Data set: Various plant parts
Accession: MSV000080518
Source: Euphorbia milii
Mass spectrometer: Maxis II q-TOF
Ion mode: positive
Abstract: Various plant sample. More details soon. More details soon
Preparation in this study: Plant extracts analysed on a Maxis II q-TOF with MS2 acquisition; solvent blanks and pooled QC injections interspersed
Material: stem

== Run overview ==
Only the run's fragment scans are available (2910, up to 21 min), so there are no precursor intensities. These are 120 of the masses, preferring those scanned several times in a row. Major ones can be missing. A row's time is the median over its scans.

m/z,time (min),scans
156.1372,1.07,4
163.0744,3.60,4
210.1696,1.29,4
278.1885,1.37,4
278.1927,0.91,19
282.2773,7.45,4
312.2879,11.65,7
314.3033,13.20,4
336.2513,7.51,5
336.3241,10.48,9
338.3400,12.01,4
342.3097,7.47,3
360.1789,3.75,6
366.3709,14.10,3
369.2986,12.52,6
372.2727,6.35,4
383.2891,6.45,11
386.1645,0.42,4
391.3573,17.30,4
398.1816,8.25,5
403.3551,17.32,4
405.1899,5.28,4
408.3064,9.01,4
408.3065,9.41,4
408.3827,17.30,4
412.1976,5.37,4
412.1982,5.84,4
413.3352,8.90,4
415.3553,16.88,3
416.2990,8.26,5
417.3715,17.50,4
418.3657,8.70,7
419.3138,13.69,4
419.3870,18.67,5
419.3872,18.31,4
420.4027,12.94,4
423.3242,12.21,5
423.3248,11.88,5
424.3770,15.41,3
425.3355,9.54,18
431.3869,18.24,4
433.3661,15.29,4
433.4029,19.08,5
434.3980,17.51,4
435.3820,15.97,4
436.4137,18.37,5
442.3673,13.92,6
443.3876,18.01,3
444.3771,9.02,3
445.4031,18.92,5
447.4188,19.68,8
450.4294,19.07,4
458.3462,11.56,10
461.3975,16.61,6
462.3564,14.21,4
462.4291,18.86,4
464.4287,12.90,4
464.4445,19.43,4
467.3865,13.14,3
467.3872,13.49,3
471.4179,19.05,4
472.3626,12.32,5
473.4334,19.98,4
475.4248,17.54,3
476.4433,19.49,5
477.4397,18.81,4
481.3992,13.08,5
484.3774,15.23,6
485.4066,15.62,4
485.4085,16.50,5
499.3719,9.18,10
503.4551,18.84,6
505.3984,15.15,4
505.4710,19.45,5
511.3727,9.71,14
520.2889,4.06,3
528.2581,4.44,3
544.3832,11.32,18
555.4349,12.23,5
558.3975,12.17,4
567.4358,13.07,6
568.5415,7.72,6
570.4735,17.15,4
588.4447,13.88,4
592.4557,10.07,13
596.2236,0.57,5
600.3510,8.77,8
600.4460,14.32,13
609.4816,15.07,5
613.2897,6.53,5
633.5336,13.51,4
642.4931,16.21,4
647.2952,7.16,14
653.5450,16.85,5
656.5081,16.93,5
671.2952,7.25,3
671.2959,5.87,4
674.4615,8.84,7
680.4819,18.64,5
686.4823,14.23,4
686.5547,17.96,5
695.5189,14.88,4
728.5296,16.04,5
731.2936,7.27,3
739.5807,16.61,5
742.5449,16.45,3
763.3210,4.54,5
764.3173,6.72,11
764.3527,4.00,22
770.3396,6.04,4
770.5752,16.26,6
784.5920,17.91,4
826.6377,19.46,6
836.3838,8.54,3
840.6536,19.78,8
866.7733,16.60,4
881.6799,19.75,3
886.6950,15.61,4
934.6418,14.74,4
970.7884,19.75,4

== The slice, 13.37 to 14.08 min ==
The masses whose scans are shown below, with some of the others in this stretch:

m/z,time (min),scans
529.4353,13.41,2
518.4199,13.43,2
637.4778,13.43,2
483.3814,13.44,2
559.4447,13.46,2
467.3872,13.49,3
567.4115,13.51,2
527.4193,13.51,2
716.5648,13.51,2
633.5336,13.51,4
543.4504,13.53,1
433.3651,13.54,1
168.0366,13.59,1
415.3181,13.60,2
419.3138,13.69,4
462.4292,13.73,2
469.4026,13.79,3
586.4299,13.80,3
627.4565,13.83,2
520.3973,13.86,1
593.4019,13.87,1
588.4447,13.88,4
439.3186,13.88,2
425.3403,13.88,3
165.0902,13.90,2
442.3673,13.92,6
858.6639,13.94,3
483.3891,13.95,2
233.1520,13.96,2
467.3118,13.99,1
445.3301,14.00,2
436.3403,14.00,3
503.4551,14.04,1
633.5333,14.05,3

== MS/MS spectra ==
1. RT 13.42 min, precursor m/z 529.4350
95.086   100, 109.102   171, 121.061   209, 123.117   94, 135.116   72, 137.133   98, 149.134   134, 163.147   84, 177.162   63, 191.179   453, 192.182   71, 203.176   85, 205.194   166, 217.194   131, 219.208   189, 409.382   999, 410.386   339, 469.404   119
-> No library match. Ranked ion formulas (unconfirmed): C33H57N2O3+ 0.35. Low-mass fragments fit 149.134 C11H17+, 137.133 C10H17+, 123.117 C9H15+, 109.102 C8H13+, 95.086 C7H11+.

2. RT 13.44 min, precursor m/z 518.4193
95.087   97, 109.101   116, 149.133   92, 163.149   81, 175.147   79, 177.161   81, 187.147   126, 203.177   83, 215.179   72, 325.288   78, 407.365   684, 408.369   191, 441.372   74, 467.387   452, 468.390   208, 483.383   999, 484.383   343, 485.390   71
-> Best ion formula, uncertain: C32H56NO4+. (p = 0.89).
Assigned peaks:
  m/z 95.087 C7H11+
  m/z 109.101 C8H13+
  m/z 149.133 C11H17+
  m/z 163.149 C12H19+
  m/z 175.147 C13H19+
  m/z 187.147 C14H19+
  m/z 203.177 C15H23+
  m/z 215.179 C16H23+
  m/z 325.288 C24H37+
  m/z 407.365 C30H47+
  m/z 441.372 C30H49O2+
  m/z 483.383 C32H51O3+

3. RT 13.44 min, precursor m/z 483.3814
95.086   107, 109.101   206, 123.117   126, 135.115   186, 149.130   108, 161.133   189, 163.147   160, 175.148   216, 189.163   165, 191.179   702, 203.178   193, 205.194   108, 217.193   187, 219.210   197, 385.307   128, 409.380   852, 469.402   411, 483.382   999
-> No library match. No formula scored well. Precursor loses C2H2O3 to 409.380. Low-mass fragments fit 95.086 C7H11+.

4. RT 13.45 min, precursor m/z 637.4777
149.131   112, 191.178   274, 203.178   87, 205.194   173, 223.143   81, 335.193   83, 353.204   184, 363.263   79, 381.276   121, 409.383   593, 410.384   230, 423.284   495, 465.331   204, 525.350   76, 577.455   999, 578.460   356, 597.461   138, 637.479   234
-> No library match. No formula scored well. Precursor loses C2H4O2 to 577.455.

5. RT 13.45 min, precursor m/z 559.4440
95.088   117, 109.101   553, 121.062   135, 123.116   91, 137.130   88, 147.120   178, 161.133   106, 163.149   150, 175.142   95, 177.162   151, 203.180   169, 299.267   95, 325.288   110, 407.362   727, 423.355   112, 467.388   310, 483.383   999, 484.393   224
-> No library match. Ranked ion formulas (unconfirmed): C34H59N2O4+ 0.16. Low-mass fragments fit 163.149 C12H19+.

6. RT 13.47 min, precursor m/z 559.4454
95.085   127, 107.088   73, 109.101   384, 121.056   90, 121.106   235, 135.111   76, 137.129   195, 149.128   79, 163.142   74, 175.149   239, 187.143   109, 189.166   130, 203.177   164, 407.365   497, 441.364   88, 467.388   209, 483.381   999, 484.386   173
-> Best ion formula, uncertain: C34H59N2O4+. Another ion of the same compound would help confirm this. (p = 0.61).
Assigned peaks:
  m/z 95.085 C7H11+
  m/z 109.101 C8H13+
  m/z 135.111 C5H15N2O2+
  m/z 149.128 C6H17N2O2+
  m/z 163.142 C7H19N2O2+
  m/z 175.149 C13H19+
  m/z 187.143 C9H19N2O2+
  m/z 189.166 C14H21+
  m/z 441.364 C25H49N2O4+
  m/z 483.381 C32H51O3+

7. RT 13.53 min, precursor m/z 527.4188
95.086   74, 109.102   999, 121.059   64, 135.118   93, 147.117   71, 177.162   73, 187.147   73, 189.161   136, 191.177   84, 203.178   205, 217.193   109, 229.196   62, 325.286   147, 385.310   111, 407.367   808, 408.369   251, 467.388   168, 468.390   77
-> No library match. Ranked ion formulas (unconfirmed): C33H55N2O3+ 0.18. Low-mass fragments fit 135.118 C10H15+, 109.102 C8H13+.

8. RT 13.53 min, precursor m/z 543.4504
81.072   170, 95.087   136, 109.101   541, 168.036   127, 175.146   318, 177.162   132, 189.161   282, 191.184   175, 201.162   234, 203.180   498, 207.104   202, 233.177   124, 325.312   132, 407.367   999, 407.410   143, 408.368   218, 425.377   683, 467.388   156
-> Best ion formula, uncertain: C34H59N2O3+. Another ion of the same compound would help confirm this. (p = 0.54).
Assigned peaks:
  m/z 109.101 C8H13+
  m/z 175.146 C13H19+
  m/z 177.162 C13H21+
  m/z 189.161 C9H21N2O2+
  m/z 203.180 C15H23+
  m/z 325.312 C21H41O2+
  m/z 467.388 C32H51O2+

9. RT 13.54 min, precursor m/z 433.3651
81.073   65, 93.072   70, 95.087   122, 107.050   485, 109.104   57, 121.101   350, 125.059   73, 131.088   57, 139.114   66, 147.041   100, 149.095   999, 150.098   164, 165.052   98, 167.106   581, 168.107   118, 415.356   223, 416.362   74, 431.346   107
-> Best ion formula, uncertain: C28H49O3+. (p = 0.63).
Assigned peaks:
  m/z 95.087 C7H11+
  m/z 107.050 C7H7O+
  m/z 121.101 C9H13+
  m/z 125.059 C7H9O2+
  m/z 149.095 C10H13O+
  m/z 167.106 C10H15O2+
  m/z 415.356 C28H47O2+

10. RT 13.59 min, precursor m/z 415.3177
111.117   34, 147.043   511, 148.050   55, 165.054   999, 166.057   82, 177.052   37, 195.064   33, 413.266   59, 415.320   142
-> Best ion formula, uncertain: C27H43O3+. A better scan would help confirm this. (p = 0.79).
Assigned peaks:
  m/z 147.043 C9H7O2+
  m/z 165.054 C9H9O3+
  m/z 415.320 C27H43O3+ (precursor)

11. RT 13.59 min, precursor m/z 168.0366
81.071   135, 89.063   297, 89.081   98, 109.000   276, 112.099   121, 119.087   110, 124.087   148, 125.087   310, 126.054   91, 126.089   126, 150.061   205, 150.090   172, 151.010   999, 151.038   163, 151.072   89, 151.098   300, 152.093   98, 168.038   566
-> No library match. No formula scored well. Precursor loses NH3 to 151.010.

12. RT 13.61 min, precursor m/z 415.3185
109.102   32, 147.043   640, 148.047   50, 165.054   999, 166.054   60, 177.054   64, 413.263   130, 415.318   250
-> Best ion formula, uncertain: C27H43O3+. A better scan would help confirm this. (p = 0.78).
Assigned peaks:
  m/z 147.043 C9H7O2+
  m/z 165.054 C9H9O3+
  m/z 177.054 C10H9O3+
  m/z 415.318 C27H43O3+ (precursor)

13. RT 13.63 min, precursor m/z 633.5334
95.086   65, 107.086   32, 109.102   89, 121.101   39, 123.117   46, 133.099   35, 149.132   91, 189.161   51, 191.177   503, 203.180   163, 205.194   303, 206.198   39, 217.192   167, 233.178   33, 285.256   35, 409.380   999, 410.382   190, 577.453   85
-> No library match. Ranked ion formulas (unconfirmed): C42H69N2O2+ 0.16. Low-mass fragments fit 109.102 C8H13+.

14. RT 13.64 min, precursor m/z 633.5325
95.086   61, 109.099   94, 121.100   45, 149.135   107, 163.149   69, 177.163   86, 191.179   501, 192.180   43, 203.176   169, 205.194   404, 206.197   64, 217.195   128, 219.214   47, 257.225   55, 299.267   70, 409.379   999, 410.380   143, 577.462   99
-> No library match. No formula scored well. Low-mass fragments fit 163.149 C12H19+, 95.086 C7H11+.

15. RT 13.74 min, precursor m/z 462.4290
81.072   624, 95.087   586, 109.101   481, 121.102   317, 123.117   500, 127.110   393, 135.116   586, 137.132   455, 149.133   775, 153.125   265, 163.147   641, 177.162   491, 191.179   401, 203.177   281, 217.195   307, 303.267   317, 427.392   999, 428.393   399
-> C30H56NO2+; most likely C30H52O2 as [M+NH4]+. No structure assigned. A better scan would help confirm this. (p = 0.85).
Assigned peaks:
  m/z 95.087 C7H11+
  m/z 109.101 C8H13+
  m/z 121.102 C9H13+
  m/z 123.117 C9H15+
  m/z 127.110 C8H15O+
  m/z 135.116 C10H15+
  m/z 137.132 C10H17+
  m/z 149.133 C11H17+
  m/z 153.125 C10H17O+
  m/z 163.147 C12H19+
  m/z 177.162 C13H21+
  m/z 191.179 C14H23+
  m/z 203.177 C15H23+
  m/z 217.195 C16H25+
  m/z 303.267 C21H35O+
  m/z 427.392 C30H51O+

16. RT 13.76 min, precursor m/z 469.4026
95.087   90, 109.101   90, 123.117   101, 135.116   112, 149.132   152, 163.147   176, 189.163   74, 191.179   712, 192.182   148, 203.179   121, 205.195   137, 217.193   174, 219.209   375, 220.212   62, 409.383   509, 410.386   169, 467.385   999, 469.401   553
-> C32H53O2+; most likely C32H52O2 as [M+H]+. No structure assigned. (p = 0.72). Class: Prenol lipids.
Assigned peaks:
  m/z 109.101 C8H13+
  m/z 123.117 C9H15+
  m/z 135.116 C10H15+
  m/z 149.132 C11H17+
  m/z 163.147 C12H19+
  m/z 189.163 C14H21+
  m/z 191.179 C14H23+
  m/z 203.179 C15H23+
  m/z 205.195 C15H25+
  m/z 217.193 C16H25+
  m/z 219.209 C16H27+
  m/z 409.383 C30H49+
  m/z 469.401 C32H53O2+ (precursor)
Candidates for C32H52O2 [M+H]+, with the chance of each:
  beta-amyrin acetate, CC(=O)OC1CCC2(C)C(CCC3(C)C2CC=C2C4CC(C)(C)CCC4(C)CCC23C)C1(C)C, p=0.05
  CC(=O)OC1CCC2(C)C(CCC3(C)C2CC=C2C4C(C)C(C)CCC4(C)CCC23C)C1(C)C, p=0.05
  not listed, p=0.90

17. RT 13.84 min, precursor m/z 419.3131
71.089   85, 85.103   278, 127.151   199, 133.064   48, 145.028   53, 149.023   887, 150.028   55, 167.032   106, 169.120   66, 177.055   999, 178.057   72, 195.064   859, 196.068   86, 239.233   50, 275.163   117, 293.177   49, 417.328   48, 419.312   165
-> C26H43O4+; most likely C26H42O4 as [M+H]+. No structure assigned. (p = 0.88).
Assigned peaks:
  m/z 85.103 C6H13+
  m/z 133.064 C9H9O+
  m/z 145.028 C9H5O2+
  m/z 149.023 C8H5O3+
  m/z 167.032 C8H7O4+
  m/z 177.055 C10H9O3+
  m/z 195.064 C10H11O4+
  m/z 275.163 C17H23O3+
  m/z 293.177 C17H25O4+
  m/z 419.312 C26H43O4+ (precursor)

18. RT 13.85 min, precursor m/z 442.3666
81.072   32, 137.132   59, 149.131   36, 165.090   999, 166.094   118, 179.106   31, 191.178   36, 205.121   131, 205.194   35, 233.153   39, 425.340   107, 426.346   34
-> [M+NH4]+ of C29H44O2; a weak lead is alpha-Tocotrienol, CC(C)=CCCC(C)=CCCC(C)=CCCC1(C)CCc2c(C)c(O)c(C)c(C)c2O1 or something close to it. (p = 0.52). Class: Prenol lipids.
Assigned peaks:
  m/z 137.132 C10H17+
  m/z 165.090 C10H13O2+
  m/z 205.121 C13H17O2+
  m/z 425.340 C29H45O2+
Candidates for C29H44O2 [M+NH4]+, with the chance of each:
  alpha-Tocotrienol, CC(C)=CCCC(C)=CCCC(C)=CCCC1(C)CCc2c(C)c(O)c(C)c(C)c2O1, p=0.48
  COc1cc2c(c(C)c1C)OC(C)(CCC=C(C)CCC=C(C)CCC=C(C)C)CC2, p=0.03
  not listed, p=0.49

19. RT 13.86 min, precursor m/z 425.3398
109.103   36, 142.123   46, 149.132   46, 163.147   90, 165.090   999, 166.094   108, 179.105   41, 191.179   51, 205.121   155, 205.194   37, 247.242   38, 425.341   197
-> Elutes with scan 18, and together they fit one molecule, C29H44O2, as [M+NH4]+ there and [M+H]+ here. [M+H]+ of C29H44O2; a weak lead is alpha-Tocotrienol, CC(C)=CCCC(C)=CCCC(C)=CCCC1(C)CCc2c(C)c(O)c(C)c(C)c2O1 or something close to it. (p = 0.53). Class: Prenol lipids.
Assigned peaks:
  m/z 149.132 C11H17+
  m/z 163.147 C12H19+
  m/z 165.090 C10H13O2+
  m/z 179.105 C11H15O2+
  m/z 191.179 C14H23+
  m/z 205.121 C13H17O2+
  m/z 425.341 C29H45O2+ (precursor)
Candidates for C29H44O2 [M+H]+, with the chance of each:
  alpha-Tocotrienol, CC(C)=CCCC(C)=CCCC(C)=CCCC1(C)CCc2c(C)c(O)c(C)c(C)c2O1, p=0.37
  C=C(CCC=C(C)CCC=C(C)CCC=C(C)C)CCc1c(C)c(O)c(C)c(C)c1O, p=0.08
  COc1cc2c(c(C)c1C)OC(C)(CCC=C(C)CCC=C(C)CCC=C(C)C)CC2, p=0.04
  not listed, p=0.51

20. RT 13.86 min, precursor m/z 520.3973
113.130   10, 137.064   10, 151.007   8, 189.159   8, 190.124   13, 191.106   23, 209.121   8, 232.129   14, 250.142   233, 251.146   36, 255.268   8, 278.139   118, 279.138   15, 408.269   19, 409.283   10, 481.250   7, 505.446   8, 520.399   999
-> Best ion formula, uncertain: C31H54NO5+. A better scan would help confirm this. (p = 0.84).
Assigned peaks:
  m/z 190.124 C12H16NO+
  m/z 191.106 C12H15O2+
  m/z 250.142 C14H20NO3+
  m/z 278.139 C15H20NO4+
  m/z 279.138 C19H19O2+
  m/z 408.269 C23H38NO5+
  m/z 520.399 C31H54NO5+ (precursor)

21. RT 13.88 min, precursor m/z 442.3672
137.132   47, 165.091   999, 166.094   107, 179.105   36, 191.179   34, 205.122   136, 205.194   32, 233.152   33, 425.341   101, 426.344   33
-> [M+NH4]+ of C29H44O2; a weak lead is alpha-Tocotrienol, CC(C)=CCCC(C)=CCCC(C)=CCCC1(C)CCc2c(C)c(O)c(C)c(C)c2O1 or something close to it. (p = 0.52). Class: Prenol lipids.
Assigned peaks:
  m/z 137.132 C10H17+
  m/z 165.091 C10H13O2+
  m/z 205.122 C13H17O2+
  m/z 425.341 C29H45O2+
Candidates for C29H44O2 [M+NH4]+, with the chance of each:
  alpha-Tocotrienol, CC(C)=CCCC(C)=CCCC(C)=CCCC1(C)CCc2c(C)c(O)c(C)c(C)c2O1, p=0.48
  COc1cc2c(c(C)c1C)OC(C)(CCC=C(C)CCC=C(C)CCC=C(C)C)CC2, p=0.03
  not listed, p=0.49

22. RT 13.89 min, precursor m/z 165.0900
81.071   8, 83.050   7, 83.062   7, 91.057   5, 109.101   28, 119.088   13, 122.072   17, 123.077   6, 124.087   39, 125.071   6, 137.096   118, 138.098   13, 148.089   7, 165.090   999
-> C10H13O2+; most likely C10H12O2 as [M+H]+. No structure assigned. (p = 0.79).
Assigned peaks:
  m/z 81.071 C6H9+
  m/z 83.050 C5H7O+
  m/z 109.101 C8H13+
  m/z 137.096 C9H13O+
  m/z 165.090 C10H13O2+ (precursor)

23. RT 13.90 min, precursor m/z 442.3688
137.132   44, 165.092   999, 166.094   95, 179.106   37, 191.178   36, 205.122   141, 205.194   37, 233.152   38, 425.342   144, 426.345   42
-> [M+NH4]+ of C29H44O2; a weak lead is alpha-Tocotrienol, CC(C)=CCCC(C)=CCCC(C)=CCCC1(C)CCc2c(C)c(O)c(C)c(C)c2O1 or something close to it. (p = 0.52). Class: Prenol lipids.
Assigned peaks:
  m/z 137.132 C10H17+
  m/z 165.092 C10H13O2+
  m/z 205.122 C13H17O2+
  m/z 425.342 C29H45O2+
Candidates for C29H44O2 [M+NH4]+, with the chance of each:
  alpha-Tocotrienol, CC(C)=CCCC(C)=CCCC(C)=CCCC1(C)CCc2c(C)c(O)c(C)c(C)c2O1, p=0.48
  COc1cc2c(c(C)c1C)OC(C)(CCC=C(C)CCC=C(C)CCC=C(C)C)CC2, p=0.03
  not listed, p=0.49

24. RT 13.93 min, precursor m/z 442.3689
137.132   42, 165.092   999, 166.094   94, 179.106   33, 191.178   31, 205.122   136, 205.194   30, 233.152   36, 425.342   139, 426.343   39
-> [M+NH4]+ of C29H44O2; a weak lead is alpha-Tocotrienol, CC(C)=CCCC(C)=CCCC(C)=CCCC1(C)CCc2c(C)c(O)c(C)c(C)c2O1 or something close to it. (p = 0.52). Class: Prenol lipids.
Assigned peaks:
  m/z 137.132 C10H17+
  m/z 165.092 C10H13O2+
  m/z 205.122 C13H17O2+
  m/z 425.342 C29H45O2+
Candidates for C29H44O2 [M+NH4]+, with the chance of each:
  alpha-Tocotrienol, CC(C)=CCCC(C)=CCCC(C)=CCCC1(C)CCc2c(C)c(O)c(C)c(C)c2O1, p=0.48
  COc1cc2c(c(C)c1C)OC(C)(CCC=C(C)CCC=C(C)CCC=C(C)C)CC2, p=0.03
  not listed, p=0.49

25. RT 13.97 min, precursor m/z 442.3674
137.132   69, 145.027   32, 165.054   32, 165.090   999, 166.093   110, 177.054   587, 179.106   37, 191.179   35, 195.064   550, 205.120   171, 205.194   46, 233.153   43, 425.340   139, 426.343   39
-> [M+NH4]+ of C29H44O2; a weak lead is alpha-Tocotrienol, CC(C)=CCCC(C)=CCCC(C)=CCCC1(C)CCc2c(C)c(O)c(C)c(C)c2O1 or something close to it. (p = 0.51). Class: Prenol lipids.
Assigned peaks:
  m/z 137.132 C10H17+
  m/z 165.090 C10H13O2+
  m/z 205.120 C13H17O2+
  m/z 205.194 C15H25+
  m/z 233.153 C15H21O2+
  m/z 425.340 C29H45O2+
Candidates for C29H44O2 [M+NH4]+, with the chance of each:
  alpha-Tocotrienol, CC(C)=CCCC(C)=CCCC(C)=CCCC1(C)CCc2c(C)c(O)c(C)c(C)c2O1, p=0.45
  COc1cc2c(c(C)c1C)OC(C)(CCC=C(C)CCC=C(C)CCC=C(C)C)CC2, p=0.03
  not listed, p=0.52

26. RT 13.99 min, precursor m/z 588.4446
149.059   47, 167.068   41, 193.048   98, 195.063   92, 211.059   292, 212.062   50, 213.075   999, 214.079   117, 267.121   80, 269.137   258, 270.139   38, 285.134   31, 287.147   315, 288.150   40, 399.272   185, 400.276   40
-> C32H62NO8+; most likely C32H58O8 as [M+NH4]+. No structure assigned. (p = 0.77).
Assigned peaks:
  m/z 149.059 C9H9O2+
  m/z 167.068 C9H11O3+
  m/z 193.048 C10H9O4+
  m/z 195.063 C10H11O4+
  m/z 211.059 C10H11O5+
  m/z 213.075 C10H13O5+
  m/z 267.121 C14H19O5+
  m/z 269.137 C14H21O5+
  m/z 287.147 C14H23O6+
  m/z 399.272 C22H39O6+
Candidates for C32H58O8 [M+NH4]+, with the chance of each:
  tris(2-ethylhexyl) 2-acetyloxypropane-1,2,3-tricarboxylate, CCCCC(CC)COC(=O)CC(CC(=O)OCC(CC)CCCC)(OC(C)=O)C(=O)OCC(CC)CCCC, p=0.29
  not listed, p=0.71

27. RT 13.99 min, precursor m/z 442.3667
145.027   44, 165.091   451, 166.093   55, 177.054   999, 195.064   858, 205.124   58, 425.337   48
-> Ion formula C29H48NO2+; adduct and structure open. A better scan would help confirm this. Some main peaks are unassigned, so the spectrum may be mixed.

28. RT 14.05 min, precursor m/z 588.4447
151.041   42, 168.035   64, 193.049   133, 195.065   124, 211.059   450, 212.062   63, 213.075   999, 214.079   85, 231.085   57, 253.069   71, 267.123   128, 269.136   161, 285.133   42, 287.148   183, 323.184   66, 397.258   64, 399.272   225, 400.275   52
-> C32H62NO8+; most likely C32H58O8 as [M+NH4]+. No structure assigned. (p = 0.77).
Assigned peaks:
  m/z 193.049 C10H9O4+
  m/z 195.065 C10H11O4+
  m/z 211.059 C10H11O5+
  m/z 213.075 C10H13O5+
  m/z 231.085 C10H15O6+
  m/z 253.069 C12H13O6+
  m/z 267.123 C14H19O5+
  m/z 269.136 C14H21O5+
  m/z 285.133 C14H21O6+
  m/z 287.148 C14H23O6+
  m/z 323.184 C18H27O5+
  m/z 399.272 C22H39O6+
Candidates for C32H58O8 [M+NH4]+, with the chance of each:
  tris(2-ethylhexyl) 2-acetyloxypropane-1,2,3-tricarboxylate, CCCCC(CC)COC(=O)CC(CC(=O)OCC(CC)CCCC)(OC(C)=O)C(=O)OCC(CC)CCCC, p=0.29
  not listed, p=0.71

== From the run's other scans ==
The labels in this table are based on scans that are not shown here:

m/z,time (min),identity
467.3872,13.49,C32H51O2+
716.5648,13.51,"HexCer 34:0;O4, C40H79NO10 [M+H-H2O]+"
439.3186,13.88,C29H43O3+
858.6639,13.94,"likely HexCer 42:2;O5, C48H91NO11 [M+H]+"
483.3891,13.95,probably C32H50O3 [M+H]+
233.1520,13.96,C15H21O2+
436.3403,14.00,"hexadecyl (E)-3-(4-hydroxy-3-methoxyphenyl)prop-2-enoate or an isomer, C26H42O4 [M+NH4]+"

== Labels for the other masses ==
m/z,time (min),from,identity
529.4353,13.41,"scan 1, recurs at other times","unknown (perhaps background, or a peak's tail)"
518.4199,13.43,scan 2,tentatively C32H56NO4+
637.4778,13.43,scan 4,unknown
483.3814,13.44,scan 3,unknown
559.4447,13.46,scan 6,tentatively C34H59N2O4+
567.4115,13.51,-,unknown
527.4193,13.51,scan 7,unknown
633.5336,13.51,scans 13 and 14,unknown
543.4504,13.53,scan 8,tentatively C34H59N2O3+
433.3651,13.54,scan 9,tentatively C28H49O3+
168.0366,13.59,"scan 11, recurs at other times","unknown (perhaps background, or a peak's tail)"
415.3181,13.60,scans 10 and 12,tentatively C27H43O3+
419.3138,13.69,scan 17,probably C26H42O4 [M+H]+
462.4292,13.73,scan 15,probably C30H52O2 [M+NH4]+
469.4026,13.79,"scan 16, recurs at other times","probably C32H52O2 [M+H]+ (perhaps background, or a peak's tail)"
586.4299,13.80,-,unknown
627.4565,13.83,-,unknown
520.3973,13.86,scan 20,tentatively C31H54NO5+
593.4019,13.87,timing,probably [M+Na]+ of the molecule that gives 588.4447 (C32H58O8)
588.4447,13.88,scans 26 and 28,probably C32H58O8 [M+NH4]+
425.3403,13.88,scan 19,"tentatively alpha-Tocotrienol or an isomer, C29H44O2 [M+H]+"
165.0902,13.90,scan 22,probably C10H12O2 [M+H]+
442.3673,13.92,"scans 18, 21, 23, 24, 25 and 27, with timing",probably [M+NH4]+ of the molecule that gives 425.3403 (tentatively alpha-Tocotrienol or an isomer)
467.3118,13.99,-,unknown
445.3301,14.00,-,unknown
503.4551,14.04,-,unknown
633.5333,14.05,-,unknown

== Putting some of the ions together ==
- At 13.88 min, 2 masses probably come from one molecule, C32H58O8: 588.4447 [M+NH4]+ and 593.4019 [M+Na]+.
- At 13.88 min, 2 masses probably come from one molecule, tentatively alpha-Tocotrienol or an isomer (C29H44O2): 425.3403 [M+H]+ and 442.3673 [M+NH4]+.